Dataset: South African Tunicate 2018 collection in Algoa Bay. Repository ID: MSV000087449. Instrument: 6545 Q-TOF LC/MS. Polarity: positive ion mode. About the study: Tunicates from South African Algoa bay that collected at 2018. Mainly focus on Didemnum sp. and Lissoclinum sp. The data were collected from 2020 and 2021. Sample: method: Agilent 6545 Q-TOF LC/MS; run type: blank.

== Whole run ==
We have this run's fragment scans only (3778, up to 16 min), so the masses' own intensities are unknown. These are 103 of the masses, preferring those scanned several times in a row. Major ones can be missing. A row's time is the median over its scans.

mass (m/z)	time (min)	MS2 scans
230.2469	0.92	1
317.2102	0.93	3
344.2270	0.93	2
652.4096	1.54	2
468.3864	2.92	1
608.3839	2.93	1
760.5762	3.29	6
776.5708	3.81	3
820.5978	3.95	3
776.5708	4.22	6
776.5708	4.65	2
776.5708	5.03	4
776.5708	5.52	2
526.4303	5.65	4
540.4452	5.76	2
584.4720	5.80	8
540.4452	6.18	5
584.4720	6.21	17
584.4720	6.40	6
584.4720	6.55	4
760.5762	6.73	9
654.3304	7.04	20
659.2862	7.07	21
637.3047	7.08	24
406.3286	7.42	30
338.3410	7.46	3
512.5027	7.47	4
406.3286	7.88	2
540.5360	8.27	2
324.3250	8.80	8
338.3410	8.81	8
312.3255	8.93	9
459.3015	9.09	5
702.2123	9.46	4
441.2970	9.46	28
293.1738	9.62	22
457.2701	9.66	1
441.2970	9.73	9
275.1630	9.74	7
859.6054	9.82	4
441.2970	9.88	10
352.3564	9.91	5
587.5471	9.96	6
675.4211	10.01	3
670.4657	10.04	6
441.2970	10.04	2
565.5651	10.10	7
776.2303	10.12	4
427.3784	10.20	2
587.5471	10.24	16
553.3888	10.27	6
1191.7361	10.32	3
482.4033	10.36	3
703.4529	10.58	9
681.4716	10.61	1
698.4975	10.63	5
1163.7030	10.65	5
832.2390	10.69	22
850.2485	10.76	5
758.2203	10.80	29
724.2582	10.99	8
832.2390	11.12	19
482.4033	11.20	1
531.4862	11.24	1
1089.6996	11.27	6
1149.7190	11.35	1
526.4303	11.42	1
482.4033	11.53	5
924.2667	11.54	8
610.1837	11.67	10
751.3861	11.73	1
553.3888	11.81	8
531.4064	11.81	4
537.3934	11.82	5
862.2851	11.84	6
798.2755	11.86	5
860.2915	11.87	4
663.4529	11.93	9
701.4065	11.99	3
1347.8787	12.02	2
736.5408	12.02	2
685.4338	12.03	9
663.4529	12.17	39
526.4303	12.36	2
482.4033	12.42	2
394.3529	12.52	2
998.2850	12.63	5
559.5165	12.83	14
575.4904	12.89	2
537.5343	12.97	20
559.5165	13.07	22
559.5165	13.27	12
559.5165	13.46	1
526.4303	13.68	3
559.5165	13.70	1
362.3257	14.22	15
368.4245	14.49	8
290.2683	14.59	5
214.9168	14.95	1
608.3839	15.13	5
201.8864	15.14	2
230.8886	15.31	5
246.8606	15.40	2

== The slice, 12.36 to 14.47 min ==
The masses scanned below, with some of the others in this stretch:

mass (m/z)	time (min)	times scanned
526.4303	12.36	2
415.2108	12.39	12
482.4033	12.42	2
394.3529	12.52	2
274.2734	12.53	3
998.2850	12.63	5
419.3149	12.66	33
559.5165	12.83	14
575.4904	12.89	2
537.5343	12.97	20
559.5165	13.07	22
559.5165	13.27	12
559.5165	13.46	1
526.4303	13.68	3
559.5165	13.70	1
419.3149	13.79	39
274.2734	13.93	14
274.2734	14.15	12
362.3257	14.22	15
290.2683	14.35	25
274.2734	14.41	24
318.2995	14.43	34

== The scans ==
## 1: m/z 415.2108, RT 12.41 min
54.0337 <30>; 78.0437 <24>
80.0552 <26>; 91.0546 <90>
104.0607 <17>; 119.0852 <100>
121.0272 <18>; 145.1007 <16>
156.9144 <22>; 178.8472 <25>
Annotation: Composition C24H31O6+; not identified further. Confidence 0.91.
Peak formulas, by exact mass:
  145.1007: C11H13+
  119.0852: C9H11+
  91.0546: C7H7+
Possible structures (probability):
  Schizandrin, COc1cc2c(c(OC)c1OC)-c1c(cc(OC)c(OC)c1OC)CC(C)(O)C(C)C2 as [M+H-H2O]+ 0.13
  CCc1ccc(C2OC3COC(c4ccc(CC)cc4)OC3C(C(O)CO)O2)cc1 as [M+H]+ 0.08
  none of these 0.79

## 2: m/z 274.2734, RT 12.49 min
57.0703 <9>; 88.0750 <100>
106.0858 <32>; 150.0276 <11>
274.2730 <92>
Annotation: C16H36NO2+; most likely C16H35NO2 as [M+H]+. No structure assigned. Confidence 0.95.
Peak formulas, by exact mass:
  274.2730: C16H36NO2+ (precursor)
  106.0858: C4H12NO2+
  88.0750: C4H10NO+
  57.0703: C4H9+
Possible structures (probability):
  Lauryldiethanolamine, CCCCCCCCCCCCN(CCO)CCO as [M+H]+ 0.32
  Palmitic acid, CCCCCCCCCCCCCCCC(=O)O as [M+NH4]+ 0.29
  Methyl pentadecanoate, CCCCCCCCCCCCCCC(=O)OC as [M+NH4]+ 0.04
  none of these 0.35

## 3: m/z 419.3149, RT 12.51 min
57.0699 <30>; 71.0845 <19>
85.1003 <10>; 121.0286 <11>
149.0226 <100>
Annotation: Level 2: Diisononyl phthalate | C26H42O4 | [M+H]+ | CC(C)CCCCCCOC(=O)c1ccccc1C(=O)OCCCCCCC(C)C A positional isomer or stereoisomer could give the same spectrum.
Peak formulas, by exact mass:
  149.0226: C8H5O3+
  121.0286: C7H5O2+
  85.1003: C6H13+
  71.0845: C5H11+
  57.0699: C4H9+

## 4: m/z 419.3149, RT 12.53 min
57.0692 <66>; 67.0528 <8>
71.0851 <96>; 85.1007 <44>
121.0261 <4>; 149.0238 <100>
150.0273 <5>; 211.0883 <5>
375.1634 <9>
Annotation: Putatively Diisononyl phthalate (C26H42O4, [M+H]+): CC(C)CCCCCCOC(=O)c1ccccc1C(=O)OCCCCCCC(C)C Stereochemistry is not determined.
Peak formulas, by exact mass:
  149.0238: C8H5O3+
  85.1007: C6H13+
  71.0851: C5H11+
  57.0692: C4H9+

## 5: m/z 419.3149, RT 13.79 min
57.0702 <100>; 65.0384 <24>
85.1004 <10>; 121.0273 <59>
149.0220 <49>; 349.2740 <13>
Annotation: [M+H]+ of Diisononyl phthalate (C26H42O4); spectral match. CC(C)CCCCCCOC(=O)c1ccccc1C(=O)OCCCCCCC(C)C Regioisomers cannot be ruled out by MS2. (Benzenoids > Benzene and substituted derivatives).
Peak formulas, by exact mass:
  85.1004: C6H13+
  65.0384: C5H5+
  57.0702: C4H9+

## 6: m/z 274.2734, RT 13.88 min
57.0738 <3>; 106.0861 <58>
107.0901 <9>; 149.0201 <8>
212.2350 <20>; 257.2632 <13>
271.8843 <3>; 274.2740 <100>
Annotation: Composition C16H36NO2+; not identified further. Confidence 0.97.
Peak formulas, by exact mass:
  274.2740: C16H36NO2+ (precursor)
  106.0861: C4H12NO2+

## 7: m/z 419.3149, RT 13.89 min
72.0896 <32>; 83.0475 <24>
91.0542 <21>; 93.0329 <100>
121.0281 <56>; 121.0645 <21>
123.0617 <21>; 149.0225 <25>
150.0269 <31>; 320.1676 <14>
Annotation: C26H43O4+; most likely C26H42O4 as [M+H]+. No structure assigned. Confidence 0.91.
Peak formulas, by exact mass:
  149.0225: C8H5O3+
  121.0645: C8H9O+
  121.0281: C7H5O2+
  93.0329: C6H5O+
  91.0542: C7H7+
Possible structures for C26H42O4 [M+H]+ (probability):
  Octyl decyl phthalate, CCCCCCCCCCOC(=O)c1ccccc1C(=O)OCCCCCCCC 0.12
  2-octadecoxycarbonylbenzoic acid, CCCCCCCCCCCCCCCCCCOC(=O)c1ccccc1C(=O)O 0.08
  Diisononyl phthalate, CC(C)CCCCCCOC(=O)c1ccccc1C(=O)OCCCCCCC(C)C 0.07
  1-O-heptyl 2-O-undecyl benzene-1,2-dicarboxylate, CCCCCCCCCCCOC(=O)c1ccccc1C(=O)OCCCCCCC 0.04
  none of these 0.69

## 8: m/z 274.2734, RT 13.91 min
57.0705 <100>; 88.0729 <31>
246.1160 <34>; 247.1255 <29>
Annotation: Composition C16H36NO2+; not identified further. Confidence 0.96.
Peak formulas, by exact mass:
  57.0705: C4H9+

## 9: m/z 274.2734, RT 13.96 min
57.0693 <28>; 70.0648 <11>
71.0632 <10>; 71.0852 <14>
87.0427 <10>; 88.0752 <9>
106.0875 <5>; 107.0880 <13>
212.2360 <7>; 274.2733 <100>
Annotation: C16H36NO2+; most likely C16H35NO2 as [M+H]+. No structure assigned. Confidence 0.93. Likely class: Fatty Acyls.
Peak formulas, by exact mass:
  274.2733: C16H36NO2+ (precursor)
  212.2360: C14H30N+ loss of C2H6O2
  88.0752: C4H10NO+
  71.0852: C5H11+
  70.0648: C4H8N+
  57.0693: C4H9+
Possible structures (probability):
  Lauryldiethanolamine, CCCCCCCCCCCCN(CCO)CCO as [M+H]+ 0.44
  Palmitic acid, CCCCCCCCCCCCCCCC(=O)O as [M+NH4]+ 0.07
  Methyl pentadecanoate, CCCCCCCCCCCCCCC(=O)OC as [M+NH4]+ 0.04
  none of these 0.45

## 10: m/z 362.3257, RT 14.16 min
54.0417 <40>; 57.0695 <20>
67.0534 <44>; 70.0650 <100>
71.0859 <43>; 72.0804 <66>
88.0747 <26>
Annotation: Ion formula probably C20H44NO4+. Confidence 0.65.
Peak formulas, by exact mass:
  88.0747: C4H10NO+
  72.0804: C4H10N+
  71.0859: C5H11+
  70.0650: C4H8N+
  67.0534: C5H7+
  57.0695: C4H9+

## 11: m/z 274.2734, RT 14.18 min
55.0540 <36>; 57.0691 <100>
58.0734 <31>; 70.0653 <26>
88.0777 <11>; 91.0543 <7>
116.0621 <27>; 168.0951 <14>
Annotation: Composition C16H36NO2+; not identified further. A better scan would help confirm this. Confidence 0.96.
Peak formulas, by exact mass:
  70.0653: C4H8N+
  57.0691: C4H9+
  55.0540: C4H7+
Possible structures (probability):
  Dodecyl isobutyrate, CCCCCCCCCCCCOC(=O)C(C)C as [M+NH4]+ 0.29
  Lauryldiethanolamine, CCCCCCCCCCCCN(CCO)CCO as [M+H]+ 0.08
  Dodecyl butyrate, CCCCCCCCCCCCOC(=O)CCC as [M+NH4]+ 0.07
  none of these 0.56

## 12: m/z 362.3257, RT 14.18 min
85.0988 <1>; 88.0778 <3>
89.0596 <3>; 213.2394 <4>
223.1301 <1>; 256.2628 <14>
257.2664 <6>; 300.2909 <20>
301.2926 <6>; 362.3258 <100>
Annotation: Composition C20H44NO4+; not identified further. A better scan would help confirm this. Confidence 0.94.
Peak formulas, by exact mass:
  362.3258: C20H44NO4+ (precursor)
  300.2909: C18H38NO2+ loss of C2H6O2
  256.2628: C16H34NO+

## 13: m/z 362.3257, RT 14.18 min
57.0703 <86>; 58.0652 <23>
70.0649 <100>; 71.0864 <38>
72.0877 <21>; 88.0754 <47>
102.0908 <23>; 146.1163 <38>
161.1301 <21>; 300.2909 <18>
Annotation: Ion formula probably C20H44NO4+. A better scan would help confirm this. Confidence 0.89.
Peak formulas, by exact mass:
  300.2909: C18H38NO2+ loss of C2H6O2
  102.0908: C5H12NO+
  88.0754: C4H10NO+
  71.0864: C5H11+
  70.0649: C4H8N+
  58.0652: C3H8N+
  57.0703: C4H9+

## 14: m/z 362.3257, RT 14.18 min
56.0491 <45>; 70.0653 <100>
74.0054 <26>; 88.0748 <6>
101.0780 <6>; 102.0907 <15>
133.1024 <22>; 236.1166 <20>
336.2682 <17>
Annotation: Composition C20H44NO4+; not identified further. A better scan would help confirm this. Confidence 0.92.
Peak formulas, by exact mass:
  102.0907: C5H12NO+
  88.0748: C4H10NO+
  70.0653: C4H8N+
  56.0491: C3H6N+
Possible structures for C20H43NO4 [M+H]+ (probability):
  CCCCCCCCCCCCN(CCOCCO)CCOCCO 0.24
  none of these 0.76

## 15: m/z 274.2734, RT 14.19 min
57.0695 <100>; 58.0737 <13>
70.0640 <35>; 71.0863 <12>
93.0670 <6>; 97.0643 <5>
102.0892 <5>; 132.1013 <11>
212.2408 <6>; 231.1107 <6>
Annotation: [M+NH4]+ of C16H32O2; a weak lead is Palmitic acid, CCCCCCCCCCCCCCCC(=O)O or something close to it. Confidence 0.53.
Peak formulas, by exact mass:
  97.0643: C6H9O+
  71.0863: C5H11+
  57.0695: C4H9+

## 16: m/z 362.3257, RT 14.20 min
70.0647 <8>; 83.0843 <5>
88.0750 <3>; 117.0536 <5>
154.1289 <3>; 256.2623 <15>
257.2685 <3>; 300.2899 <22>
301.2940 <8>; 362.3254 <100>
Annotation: Composition C20H44NO4+; not identified further. A better scan would help confirm this. Confidence 0.94.
Peak formulas, by exact mass:
  362.3254: C20H44NO4+ (precursor)
  300.2899: C18H38NO2+ loss of C2H6O2
  256.2623: C16H34NO+
  117.0536: C5H9O3+
  88.0750: C4H10NO+
  70.0647: C4H8N+

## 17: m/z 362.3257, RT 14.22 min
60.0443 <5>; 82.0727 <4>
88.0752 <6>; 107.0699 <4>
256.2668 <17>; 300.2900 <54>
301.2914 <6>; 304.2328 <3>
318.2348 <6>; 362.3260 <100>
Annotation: Composition C20H44NO4+; not identified further. A better scan would help confirm this. Confidence 0.93.
Peak formulas, by exact mass:
  362.3260: C20H44NO4+ (precursor)
  300.2900: C18H38NO2+ loss of C2H6O2
  107.0699: C4H11O3+
  88.0752: C4H10NO+
  60.0443: C2H6NO+
Possible structures for C20H43NO4 [M+H]+ (probability):
  CCCCCCCCCCCCN(CCOCCO)CCOCCO 0.31
  none of these 0.69

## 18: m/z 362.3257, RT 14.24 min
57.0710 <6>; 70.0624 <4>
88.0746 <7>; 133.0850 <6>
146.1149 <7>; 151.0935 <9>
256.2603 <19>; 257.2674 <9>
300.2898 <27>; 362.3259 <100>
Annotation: Ion formula probably C20H44NO4+. A better scan would help confirm this.

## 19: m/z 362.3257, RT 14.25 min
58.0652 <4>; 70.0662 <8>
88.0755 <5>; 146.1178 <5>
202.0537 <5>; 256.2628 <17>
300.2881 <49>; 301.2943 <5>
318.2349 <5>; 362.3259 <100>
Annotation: [M+H]+ of C20H43NO4; a weak lead is CCCCCCCCCCCCN(CCOCCO)CCOCCO or something close to it. Confidence 0.53. Likely class: Organonitrogen compounds.
Peak formulas, by exact mass:
  362.3259: C20H44NO4+ (precursor)
  300.2881: C18H38NO2+ loss of C2H6O2
  256.2628: C16H34NO+
  146.1178: C7H16NO2+
  88.0755: C4H10NO+
  58.0652: C3H8N+

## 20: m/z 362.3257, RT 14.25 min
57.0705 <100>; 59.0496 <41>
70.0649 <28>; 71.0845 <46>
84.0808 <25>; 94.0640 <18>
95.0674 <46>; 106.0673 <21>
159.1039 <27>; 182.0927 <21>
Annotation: Composition C20H44NO4+; not identified further. A better scan would help confirm this. Confidence 0.93.
Peak formulas, by exact mass:
  84.0808: C5H10N+
  70.0649: C4H8N+
  59.0496: C3H7O+
  57.0705: C4H9+
Possible structures for C20H43NO4 [M+H]+ (probability):
  CCCCCCCCCCCCN(CCOCCO)CCOCCO 0.24
  none of these 0.76

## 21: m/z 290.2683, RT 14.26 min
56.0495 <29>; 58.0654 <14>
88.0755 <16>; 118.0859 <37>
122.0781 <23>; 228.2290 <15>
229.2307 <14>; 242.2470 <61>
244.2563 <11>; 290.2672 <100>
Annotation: C16H36NO3+; most likely C16H35NO3 as [M+H]+. No structure assigned. Confidence 0.71.
Peak formulas, by exact mass:
  290.2672: C16H36NO3+ (precursor)
  242.2470: C15H32NO+ loss of CH4O2
  118.0859: C5H12NO2+
  88.0755: C4H10NO+
  58.0654: C3H8N+
  56.0495: C3H6N+

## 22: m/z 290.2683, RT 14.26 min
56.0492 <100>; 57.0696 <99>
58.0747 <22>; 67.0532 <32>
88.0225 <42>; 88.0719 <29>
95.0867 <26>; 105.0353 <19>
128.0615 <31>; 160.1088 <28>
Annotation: Ion formula probably C16H36NO3+. Confidence 0.58.
Peak formulas, by exact mass:
  67.0532: C5H7+
  57.0696: C4H9+
  56.0492: C3H6N+
Possible structures for C16H32O3 [M+NH4]+ (probability):
  hydroxyhexadecanoate, CCCCCCCCCCCCCCC(O)C(=O)O 0.28
  Hexadecanoic acid, 8-hydroxy-, (S)-, CCCCCCCCC(O)CCCCCCC(=O)O 0.03
  none of these 0.69

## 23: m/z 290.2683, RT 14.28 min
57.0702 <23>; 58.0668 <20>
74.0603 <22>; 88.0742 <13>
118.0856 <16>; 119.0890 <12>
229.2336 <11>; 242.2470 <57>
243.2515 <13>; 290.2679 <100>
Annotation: Composition C16H36NO3+; not identified further. A better scan would help confirm this. Confidence 0.98.
Peak formulas, by exact mass:
  290.2679: C16H36NO3+ (precursor)
  242.2470: C15H32NO+ loss of CH4O2
  118.0856: C5H12NO2+
  74.0603: C3H8NO+
  57.0702: C4H9+

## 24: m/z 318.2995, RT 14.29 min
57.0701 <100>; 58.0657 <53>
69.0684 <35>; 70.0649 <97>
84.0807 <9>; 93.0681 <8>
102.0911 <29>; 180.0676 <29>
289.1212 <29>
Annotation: Ion formula probably C18H40NO3+. Confidence 0.81.
Peak formulas, by exact mass:
  57.0701: C4H9+

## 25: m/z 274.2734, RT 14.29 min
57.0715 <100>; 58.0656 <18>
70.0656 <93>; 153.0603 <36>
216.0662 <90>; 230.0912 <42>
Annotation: C16H36NO2+; most likely C16H35NO2 as [M+H]+. No structure assigned. Much of the strong signal is not assigned to this ion.

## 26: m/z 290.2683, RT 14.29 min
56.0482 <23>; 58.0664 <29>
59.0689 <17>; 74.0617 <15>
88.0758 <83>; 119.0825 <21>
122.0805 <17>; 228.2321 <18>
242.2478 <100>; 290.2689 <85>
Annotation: Composition C16H36NO3+; not identified further. A better scan would help confirm this. Confidence 0.92.
Peak formulas, by exact mass:
  290.2689: C16H36NO3+ (precursor)
  242.2478: C15H32NO+ loss of CH4O2
  228.2321: C14H30NO+ loss of C2H6O2
  122.0805: C4H12NO3+
  88.0758: C4H10NO+
Possible structures for C16H32O3 [M+NH4]+ (probability):
  16-hydroxypalmitic acid, O=C(O)CCCCCCCCCCCCCCCO 0.26
  hydroxyhexadecanoate, CCCCCCCCCCCCCCC(O)C(=O)O 0.04
  none of these 0.70

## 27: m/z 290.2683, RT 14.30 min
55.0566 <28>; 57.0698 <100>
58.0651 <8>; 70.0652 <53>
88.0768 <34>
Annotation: C16H36NO3+; most likely C16H35NO3 as [M+H]+. No structure assigned. Confidence 0.77.
Peak formulas, by exact mass:
  70.0652: C4H8N+
  58.0651: C3H8N+
  57.0698: C4H9+
Possible structures for C16H35NO3 [M+H]+ (probability):
  2-[decyl-[2-(2-hydroxyethoxy)ethyl]amino]ethanol, CCCCCCCCCCN(CCO)CCOCCO 0.20
  2-[2-decoxyethyl(2-hydroxyethyl)amino]ethanol, CCCCCCCCCCOCCN(CCO)CCO 0.11
  none of these 0.69

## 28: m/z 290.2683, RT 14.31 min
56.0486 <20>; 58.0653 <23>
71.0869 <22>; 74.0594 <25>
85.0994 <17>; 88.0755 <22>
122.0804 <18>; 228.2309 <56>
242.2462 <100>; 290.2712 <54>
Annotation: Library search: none. No formula scored well. Fragments with one fitting formula: 122.0804 C4H12NO3+, 88.0755 C4H10NO+, 74.0594 C3H8NO+, 58.0653 C3H8N+, 56.0486 C3H6N+.

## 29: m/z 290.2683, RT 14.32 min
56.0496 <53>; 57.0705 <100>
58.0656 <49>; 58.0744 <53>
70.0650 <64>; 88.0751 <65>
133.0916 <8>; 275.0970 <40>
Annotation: Composition C16H36NO3+; not identified further. A better scan would help confirm this. Confidence 0.91.
Peak formulas, by exact mass:
  88.0751: C4H10NO+
  70.0650: C4H8N+
  58.0656: C3H8N+
  57.0705: C4H9+
  56.0496: C3H6N+

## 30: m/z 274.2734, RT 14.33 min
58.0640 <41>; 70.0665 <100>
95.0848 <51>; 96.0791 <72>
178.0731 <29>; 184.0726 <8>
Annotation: Composition C16H36NO2+; not identified further. A better scan would help confirm this.

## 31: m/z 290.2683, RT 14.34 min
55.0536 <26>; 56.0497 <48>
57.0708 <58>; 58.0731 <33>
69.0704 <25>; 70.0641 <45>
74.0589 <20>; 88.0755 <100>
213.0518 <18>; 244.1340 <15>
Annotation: C16H36NO3+; most likely C16H35NO3 as [M+H]+. No structure assigned. Confidence 0.79.
Peak formulas, by exact mass:
  88.0755: C4H10NO+
  70.0641: C4H8N+
  69.0704: C5H9+
  57.0708: C4H9+
  56.0497: C3H6N+
  55.0536: C4H7+
Possible structures for C16H35NO3 [M+H]+ (probability):
  12-[bis(2-hydroxyethyl)amino]dodecan-1-ol, OCCCCCCCCCCCCN(CCO)CCO 0.12
  none of these 0.88

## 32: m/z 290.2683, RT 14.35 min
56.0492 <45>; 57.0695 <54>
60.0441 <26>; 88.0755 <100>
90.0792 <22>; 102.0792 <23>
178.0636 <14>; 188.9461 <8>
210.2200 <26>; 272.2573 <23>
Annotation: Ion formula probably C16H36NO3+. Confidence 0.77.
Peak formulas, by exact mass:
  272.2573: C16H34NO2+ loss of H2O
  88.0755: C4H10NO+
  60.0441: C2H6NO+
  57.0695: C4H9+
  56.0492: C3H6N+

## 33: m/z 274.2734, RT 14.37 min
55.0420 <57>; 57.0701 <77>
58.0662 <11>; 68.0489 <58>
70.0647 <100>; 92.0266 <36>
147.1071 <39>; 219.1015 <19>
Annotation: [M+H]+ of C16H35NO2; a weak lead is Lauryldiethanolamine, CCCCCCCCCCCCN(CCO)CCO or something close to it. Confidence 0.56. Likely class: Fatty Acyls.
Peak formulas, by exact mass:
  70.0647: C4H8N+
  68.0489: C4H6N+
  57.0701: C4H9+

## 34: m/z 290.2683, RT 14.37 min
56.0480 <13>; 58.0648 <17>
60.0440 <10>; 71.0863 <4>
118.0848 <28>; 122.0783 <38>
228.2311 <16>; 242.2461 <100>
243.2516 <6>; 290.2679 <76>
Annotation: Composition C16H36NO3+; not identified further. A better scan would help confirm this.

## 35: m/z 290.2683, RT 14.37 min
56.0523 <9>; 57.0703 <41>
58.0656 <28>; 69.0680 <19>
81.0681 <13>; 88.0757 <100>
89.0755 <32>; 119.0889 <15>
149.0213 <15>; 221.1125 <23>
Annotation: C16H36NO3+; most likely C16H35NO3 as [M+H]+. No structure assigned. A better scan would help confirm this. Confidence 0.83.
Peak formulas, by exact mass:
  88.0757: C4H10NO+
  58.0656: C3H8N+
  57.0703: C4H9+
Possible structures for C16H32O3 [M+NH4]+ (probability):
  hydroxyhexadecanoate, CCCCCCCCCCCCCCC(O)C(=O)O 0.13
  none of these 0.87

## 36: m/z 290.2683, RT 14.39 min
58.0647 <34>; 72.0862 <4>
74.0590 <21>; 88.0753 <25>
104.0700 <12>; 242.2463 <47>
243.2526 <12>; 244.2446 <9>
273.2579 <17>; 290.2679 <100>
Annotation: C16H36NO3+; most likely C16H35NO3 as [M+H]+. No structure assigned. A better scan would help confirm this. Confidence 0.79.
Peak formulas, by exact mass:
  290.2679: C16H36NO3+ (precursor)
  242.2463: C15H32NO+ loss of CH4O2
  104.0700: C4H10NO2+
  88.0753: C4H10NO+
  58.0647: C3H8N+

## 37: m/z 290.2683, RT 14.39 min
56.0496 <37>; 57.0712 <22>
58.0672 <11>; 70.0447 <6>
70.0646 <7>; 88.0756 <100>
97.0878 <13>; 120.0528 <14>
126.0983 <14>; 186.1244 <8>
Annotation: C16H36NO3+; most likely C16H35NO3 as [M+H]+. No structure assigned. A better scan would help confirm this. Confidence 0.83.
Peak formulas, by exact mass:
  88.0756: C4H10NO+
  70.0646: C4H8N+
  56.0496: C3H6N+
Possible structures for C16H32O3 [M+NH4]+ (probability):
  hydroxyhexadecanoate, CCCCCCCCCCCCCCC(O)C(=O)O 0.17
  none of these 0.83

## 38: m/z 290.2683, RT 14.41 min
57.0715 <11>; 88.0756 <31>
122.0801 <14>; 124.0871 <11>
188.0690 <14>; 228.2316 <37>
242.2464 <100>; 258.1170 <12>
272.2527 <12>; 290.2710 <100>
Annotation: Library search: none. Formula candidates: C16H36NO3+ 0.40. Fragments with one fitting formula: 88.0756 C4H10NO+.

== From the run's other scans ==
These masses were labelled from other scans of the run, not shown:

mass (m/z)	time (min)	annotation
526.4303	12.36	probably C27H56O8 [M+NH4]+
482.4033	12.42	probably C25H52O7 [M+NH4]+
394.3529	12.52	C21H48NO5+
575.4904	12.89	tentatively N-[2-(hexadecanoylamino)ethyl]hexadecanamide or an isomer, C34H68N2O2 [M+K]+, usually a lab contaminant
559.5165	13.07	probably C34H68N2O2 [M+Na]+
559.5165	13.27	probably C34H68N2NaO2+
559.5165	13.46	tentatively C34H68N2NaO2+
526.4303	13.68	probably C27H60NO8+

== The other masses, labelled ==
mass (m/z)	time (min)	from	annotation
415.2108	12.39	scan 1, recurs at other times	C24H31O6+ (perhaps background, or a peak's tail)
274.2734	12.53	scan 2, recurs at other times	probably C16H35NO2 [M+H]+ (perhaps background, or a peak's tail)
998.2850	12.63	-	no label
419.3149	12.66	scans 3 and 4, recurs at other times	putatively Diisononyl phthalate or an isomer, C26H42O4 [M+H]+, usually a lab contaminant (perhaps background, or a peak's tail)
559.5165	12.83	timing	probably [M+Na]+ of the molecule that gives 575.4904 (tentatively N-[2-(hexadecanoylamino)ethyl]hexadecanamide or an isomer), usually a lab contaminant
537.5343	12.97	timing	probably [M+H]+ of the molecule that gives 575.4904 (tentatively N-[2-(hexadecanoylamino)ethyl]hexadecanamide or an isomer), usually a lab contaminant
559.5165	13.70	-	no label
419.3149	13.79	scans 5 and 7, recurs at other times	putatively Diisononyl phthalate or an isomer, C26H42O4 [M+H]+, usually a lab contaminant (perhaps background, or a peak's tail)
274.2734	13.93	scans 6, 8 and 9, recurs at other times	probably C16H35NO2 [M+H]+ (perhaps background, or a peak's tail)
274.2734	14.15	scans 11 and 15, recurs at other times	tentatively Palmitic acid or an isomer, C16H32O2 [M+NH4]+ (perhaps background, or a peak's tail)
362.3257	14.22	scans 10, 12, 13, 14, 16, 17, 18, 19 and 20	tentatively CCCCCCCCCCCCN(CCOCCO)CCOCCO or an isomer, C20H43NO4 [M+H]+, usually a lab contaminant
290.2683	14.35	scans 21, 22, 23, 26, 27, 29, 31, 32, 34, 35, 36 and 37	probably C16H35NO3 [M+H]+
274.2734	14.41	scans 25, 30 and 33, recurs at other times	tentatively Lauryldiethanolamine or an isomer, C16H35NO2 [M+H]+, usually a lab contaminant (perhaps background, or a peak's tail)
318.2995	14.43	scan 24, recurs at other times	tentatively C18H40NO3+ (perhaps background, or a peak's tail)

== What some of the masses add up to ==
- At 12.89 min, 3 masses probably come from one molecule, tentatively N-[2-(hexadecanoylamino)ethyl]hexadecanamide or an isomer (C34H68N2O2), usually a lab contaminant: 575.4904 [M+K]+, 537.5343 [M+H]+ and 559.5165 [M+Na]+.